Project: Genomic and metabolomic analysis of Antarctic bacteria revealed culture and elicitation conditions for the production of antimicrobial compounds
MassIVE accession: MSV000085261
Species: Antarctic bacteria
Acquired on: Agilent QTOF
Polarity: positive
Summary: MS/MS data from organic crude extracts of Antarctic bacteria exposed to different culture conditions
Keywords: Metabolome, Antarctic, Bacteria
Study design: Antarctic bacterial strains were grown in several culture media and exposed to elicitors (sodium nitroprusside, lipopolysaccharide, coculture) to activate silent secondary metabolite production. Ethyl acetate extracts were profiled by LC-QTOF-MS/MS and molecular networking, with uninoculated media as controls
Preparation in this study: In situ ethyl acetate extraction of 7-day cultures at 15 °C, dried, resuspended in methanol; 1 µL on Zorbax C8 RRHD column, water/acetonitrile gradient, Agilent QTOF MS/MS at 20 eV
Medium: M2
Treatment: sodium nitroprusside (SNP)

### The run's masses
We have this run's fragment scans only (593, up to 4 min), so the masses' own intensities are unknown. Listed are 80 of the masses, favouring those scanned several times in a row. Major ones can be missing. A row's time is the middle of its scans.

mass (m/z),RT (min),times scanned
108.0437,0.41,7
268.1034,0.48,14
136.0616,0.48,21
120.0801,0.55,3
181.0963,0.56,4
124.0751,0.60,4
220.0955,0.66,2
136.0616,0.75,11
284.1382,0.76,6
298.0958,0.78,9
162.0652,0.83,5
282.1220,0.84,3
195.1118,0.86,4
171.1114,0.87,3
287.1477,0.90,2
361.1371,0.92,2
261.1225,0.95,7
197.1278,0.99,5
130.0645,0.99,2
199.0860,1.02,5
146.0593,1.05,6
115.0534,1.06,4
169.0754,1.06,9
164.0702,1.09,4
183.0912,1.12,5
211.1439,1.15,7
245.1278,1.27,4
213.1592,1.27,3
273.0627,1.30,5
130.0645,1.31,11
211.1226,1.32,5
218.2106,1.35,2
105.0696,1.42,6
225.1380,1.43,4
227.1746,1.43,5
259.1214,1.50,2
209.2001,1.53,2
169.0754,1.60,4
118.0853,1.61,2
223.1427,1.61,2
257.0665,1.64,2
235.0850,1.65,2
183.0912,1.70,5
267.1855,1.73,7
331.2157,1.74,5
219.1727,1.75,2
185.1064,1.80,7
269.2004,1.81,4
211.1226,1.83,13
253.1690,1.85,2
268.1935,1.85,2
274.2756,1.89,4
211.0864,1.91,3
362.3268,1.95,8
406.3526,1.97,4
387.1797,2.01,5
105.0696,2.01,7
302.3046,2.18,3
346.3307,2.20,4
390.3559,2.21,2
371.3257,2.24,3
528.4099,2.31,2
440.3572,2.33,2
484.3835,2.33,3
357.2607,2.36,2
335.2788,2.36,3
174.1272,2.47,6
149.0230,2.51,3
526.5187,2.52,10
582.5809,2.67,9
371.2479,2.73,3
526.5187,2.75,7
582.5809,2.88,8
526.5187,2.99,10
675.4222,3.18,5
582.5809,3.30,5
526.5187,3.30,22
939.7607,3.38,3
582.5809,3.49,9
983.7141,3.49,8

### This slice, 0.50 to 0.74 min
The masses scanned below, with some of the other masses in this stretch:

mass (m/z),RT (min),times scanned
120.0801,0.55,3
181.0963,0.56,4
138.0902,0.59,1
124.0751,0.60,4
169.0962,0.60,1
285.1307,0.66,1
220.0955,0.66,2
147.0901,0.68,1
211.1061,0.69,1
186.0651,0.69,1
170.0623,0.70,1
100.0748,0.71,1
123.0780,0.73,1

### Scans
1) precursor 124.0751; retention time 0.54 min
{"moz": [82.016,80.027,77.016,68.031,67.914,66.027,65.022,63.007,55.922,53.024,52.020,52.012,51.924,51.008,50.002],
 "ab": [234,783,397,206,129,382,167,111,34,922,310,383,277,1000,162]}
Tentative composition C7H10NO+. A better scan would help confirm this. Much of the strong signal is not assigned to this ion.

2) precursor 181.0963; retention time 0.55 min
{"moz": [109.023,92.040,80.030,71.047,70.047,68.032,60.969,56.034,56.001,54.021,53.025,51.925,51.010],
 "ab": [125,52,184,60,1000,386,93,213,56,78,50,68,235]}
Tentative composition C9H13N2O2+. A better scan would help confirm this. Much of the strong signal is not assigned to this ion.

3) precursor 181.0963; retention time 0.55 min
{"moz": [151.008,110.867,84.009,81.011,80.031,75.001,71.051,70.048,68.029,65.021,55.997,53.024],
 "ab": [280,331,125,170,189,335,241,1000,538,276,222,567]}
Tentative composition C9H13N2O2+. A better scan would help confirm this. Much of the strong signal is not assigned to this ion.

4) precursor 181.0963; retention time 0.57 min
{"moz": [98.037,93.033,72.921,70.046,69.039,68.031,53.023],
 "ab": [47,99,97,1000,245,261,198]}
Tentative composition C9H13N2O2+. A better scan would help confirm this. Much of the strong signal is not assigned to this ion.

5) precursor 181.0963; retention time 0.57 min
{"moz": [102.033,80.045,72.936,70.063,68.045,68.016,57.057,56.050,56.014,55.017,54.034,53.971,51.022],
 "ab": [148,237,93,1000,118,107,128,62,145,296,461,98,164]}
The ion is C9H13N2O2+. Much of the strong signal is not assigned to this ion.

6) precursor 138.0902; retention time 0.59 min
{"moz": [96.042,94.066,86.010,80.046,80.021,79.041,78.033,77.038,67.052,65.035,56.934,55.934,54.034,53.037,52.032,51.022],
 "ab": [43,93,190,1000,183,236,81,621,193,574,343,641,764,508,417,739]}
Likely formula C8H11NO ([M+H]+, ion C8H12NO+). Much of the strong signal is not assigned to this ion.

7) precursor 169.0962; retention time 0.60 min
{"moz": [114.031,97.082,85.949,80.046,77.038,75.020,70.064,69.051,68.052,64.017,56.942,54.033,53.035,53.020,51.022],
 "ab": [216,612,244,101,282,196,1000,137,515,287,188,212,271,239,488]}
Likely formula C8H12N2O2 ([M+H]+, ion C8H13N2O2+). Much of the strong signal is not assigned to this ion.

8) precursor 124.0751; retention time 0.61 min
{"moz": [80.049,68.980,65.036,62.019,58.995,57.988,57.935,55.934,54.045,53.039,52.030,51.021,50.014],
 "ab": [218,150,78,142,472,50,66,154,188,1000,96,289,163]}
Likely formula C7H9NO ([M+H]+, ion C7H10NO+). A better scan would help confirm this.
Peak formulas, by exact mass:
  80.049: C5H6N+ loss of C2H4O
  53.039: C4H5+ loss of C3H5NO
  51.021: C4H3+ loss of C3H7NO

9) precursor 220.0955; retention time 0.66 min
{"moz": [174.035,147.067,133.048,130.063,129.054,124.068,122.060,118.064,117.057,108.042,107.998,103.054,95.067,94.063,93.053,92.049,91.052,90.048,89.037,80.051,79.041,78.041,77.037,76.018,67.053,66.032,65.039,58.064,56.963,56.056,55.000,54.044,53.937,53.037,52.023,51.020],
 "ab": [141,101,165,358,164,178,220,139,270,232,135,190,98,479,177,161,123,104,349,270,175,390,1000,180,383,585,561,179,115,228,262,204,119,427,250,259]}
Tentative composition C12H14NO3+. A better scan would help confirm this.
Peak formulas, by exact mass:
  129.054: C6H9O3+ loss of C6H5N
  122.060: C7H8NO+ loss of C5H6O2
  118.064: C8H8N+ loss of C4H6O3
  103.054: C8H7+ loss of C4H7NO3
  93.053: C3H9O3+ loss of C9H5N
  92.049: C6H6N+ loss of C6H8O3
  89.037: C7H5+ loss of C5H9NO3
  80.051: C5H6N+ loss of C7H8O3
  77.037: C6H5+ loss of C6H9NO3
  67.053: C5H7+ loss of C7H7NO3
  66.032: C4H4N+ loss of C8H10O3
  65.039: C5H5+ loss of C7H9NO3
  58.064: C3H8N+ loss of C9H6O3
  53.037: C4H5+ loss of C8H9NO3

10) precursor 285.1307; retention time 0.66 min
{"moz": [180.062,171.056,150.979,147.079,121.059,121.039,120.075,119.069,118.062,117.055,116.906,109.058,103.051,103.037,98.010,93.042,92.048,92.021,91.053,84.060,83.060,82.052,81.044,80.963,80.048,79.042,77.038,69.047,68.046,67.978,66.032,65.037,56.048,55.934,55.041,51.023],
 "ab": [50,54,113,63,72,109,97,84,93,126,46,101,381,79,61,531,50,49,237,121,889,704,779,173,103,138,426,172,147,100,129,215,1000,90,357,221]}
Tentative composition C10H17N6O4+. Another ion of the same compound would help confirm this.
Peak formulas, by exact mass:
  121.039: C6H5N2O+ loss of C4H12N4O3
  120.075: C3H10N3O2+ loss of C7H7N3O2
  119.069: C5H11O3+ loss of C5H6N6O
  118.062: C3H8N3O2+ loss of C7H9N3O2
  117.055: C5H9O3+ loss of C5H8N6O
  103.051: C3H7N2O2+ loss of C7H10N4O2
  92.048: C6H6N+ loss of C4H11N5O4
  83.060: C4H7N2+
  81.044: C4H5N2+
  80.048: C5H6N+
  77.038: C6H5+
  65.037: C5H5+
  56.048: C3H6N+
  51.023: C4H3+

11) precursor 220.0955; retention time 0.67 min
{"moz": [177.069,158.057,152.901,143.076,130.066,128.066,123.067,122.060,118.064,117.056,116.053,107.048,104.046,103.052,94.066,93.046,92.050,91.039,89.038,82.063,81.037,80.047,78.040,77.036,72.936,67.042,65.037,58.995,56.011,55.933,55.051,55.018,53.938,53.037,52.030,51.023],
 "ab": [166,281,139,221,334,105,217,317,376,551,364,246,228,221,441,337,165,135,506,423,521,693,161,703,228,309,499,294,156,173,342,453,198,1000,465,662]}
Tentative composition C12H14NO3+. A better scan would help confirm this.
Peak formulas, by exact mass:
  130.066: C9H8N+ loss of C3H6O3
  122.060: C7H8NO+ loss of C5H6O2
  118.064: C8H8N+ loss of C4H6O3
  107.048: C7H7O+ loss of C5H7NO2
  94.066: C6H8N+ loss of C6H6O3
  92.050: C6H6N+ loss of C6H8O3
  91.039: C3H7O3+ loss of C9H7N
  89.038: C7H5+ loss of C5H9NO3
  65.037: C5H5+ loss of C7H9NO3
  55.018: C3H3O+ loss of C9H11NO2
  53.037: C4H5+ loss of C8H9NO3
  51.023: C4H3+ loss of C8H11NO3

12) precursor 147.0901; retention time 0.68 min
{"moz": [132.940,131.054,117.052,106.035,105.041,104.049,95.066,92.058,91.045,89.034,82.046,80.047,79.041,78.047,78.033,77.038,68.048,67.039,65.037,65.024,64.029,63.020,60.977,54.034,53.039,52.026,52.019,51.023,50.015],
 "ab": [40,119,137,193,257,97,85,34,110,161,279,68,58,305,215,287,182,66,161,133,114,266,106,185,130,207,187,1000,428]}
Likely formula C9H10N2 ([M+H]+, ion C9H11N2+).
Candidates for C9H10N2 [M+H]+, with the chance of each:
  Dimethylbenzimidazole, Cc1cc2nc[nH]c2cc1C: 0.49
  1,3-Dimethylpyrrolo[1,2-a]pyrazine, Cc1cn2cccc2c(C)n1: 0.06
  3,4-Dimethylpyrrolo[1,2-a]pyrazine, Cc1ncc2cccn2c1C: 0.05
  not listed: 0.40
Peak formulas, by exact mass:
  104.049: C7H6N+ loss of C2H5N
  78.033: C5H4N+ loss of C4H7N
  77.038: C6H5+ loss of C3H6N2
  68.048: C4H6N+ loss of C5H5N
  65.037: C5H5+ loss of C4H6N2
  54.034: C3H4N+ loss of C6H7N
  53.039: C4H5+ loss of C5H6N2
  52.019: C3H2N+ loss of C6H9N
  51.023: C4H3+ loss of C5H8N2

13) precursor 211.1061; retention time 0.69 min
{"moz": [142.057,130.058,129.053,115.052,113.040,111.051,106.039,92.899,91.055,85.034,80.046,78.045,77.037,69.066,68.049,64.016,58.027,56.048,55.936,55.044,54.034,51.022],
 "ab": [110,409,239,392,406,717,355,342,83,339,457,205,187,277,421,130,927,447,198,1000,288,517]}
Tentative composition C10H15N2O3+. A better scan would help confirm this.

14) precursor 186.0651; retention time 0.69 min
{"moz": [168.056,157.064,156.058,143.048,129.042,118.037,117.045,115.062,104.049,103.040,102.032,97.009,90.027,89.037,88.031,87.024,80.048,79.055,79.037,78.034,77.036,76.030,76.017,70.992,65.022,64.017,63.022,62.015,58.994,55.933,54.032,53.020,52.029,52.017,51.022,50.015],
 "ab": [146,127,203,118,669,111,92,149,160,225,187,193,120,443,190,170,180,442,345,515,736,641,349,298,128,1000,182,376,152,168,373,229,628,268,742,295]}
Neutral losses: H2O to 168.056. Low-mass fragments fit 104.049 C7H6N+, 79.055 C6H7+, 78.034 C5H4N+, 52.017 C3H2N+.

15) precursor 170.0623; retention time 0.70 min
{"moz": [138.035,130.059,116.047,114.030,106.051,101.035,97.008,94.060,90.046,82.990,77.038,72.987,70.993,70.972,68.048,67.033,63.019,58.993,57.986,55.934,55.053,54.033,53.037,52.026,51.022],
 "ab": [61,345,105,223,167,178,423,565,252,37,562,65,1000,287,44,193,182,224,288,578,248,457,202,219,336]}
The ion is C8H12NOS+. A better scan would help confirm this. Much of the strong signal is not assigned to this ion.

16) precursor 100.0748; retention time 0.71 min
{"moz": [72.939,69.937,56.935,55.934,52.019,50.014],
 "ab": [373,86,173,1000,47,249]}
Tentative composition C5H10NO+. Much of the strong signal is not assigned to this ion.

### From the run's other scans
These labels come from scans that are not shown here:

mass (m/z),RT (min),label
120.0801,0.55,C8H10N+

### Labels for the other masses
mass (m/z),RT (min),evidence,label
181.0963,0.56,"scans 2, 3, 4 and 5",tentatively C9H13N2O2+ (the spectrum may be mixed)
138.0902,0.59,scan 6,probably C8H11NO [M+H]+ (the spectrum may be mixed)
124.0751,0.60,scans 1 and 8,probably C7H9NO [M+H]+
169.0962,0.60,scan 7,probably C8H12N2O2 [M+H]+ (the spectrum may be mixed)
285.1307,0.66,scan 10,tentatively C10H17N6O4+
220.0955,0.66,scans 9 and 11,tentatively C12H14NO3+
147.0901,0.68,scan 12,probably C9H10N2 [M+H]+
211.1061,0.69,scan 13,tentatively C10H15N2O3+
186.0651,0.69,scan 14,no label
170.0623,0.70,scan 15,probably C8H12NOS+ (the spectrum may be mixed)
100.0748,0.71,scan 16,tentatively C5H10NO+ (the spectrum may be mixed)
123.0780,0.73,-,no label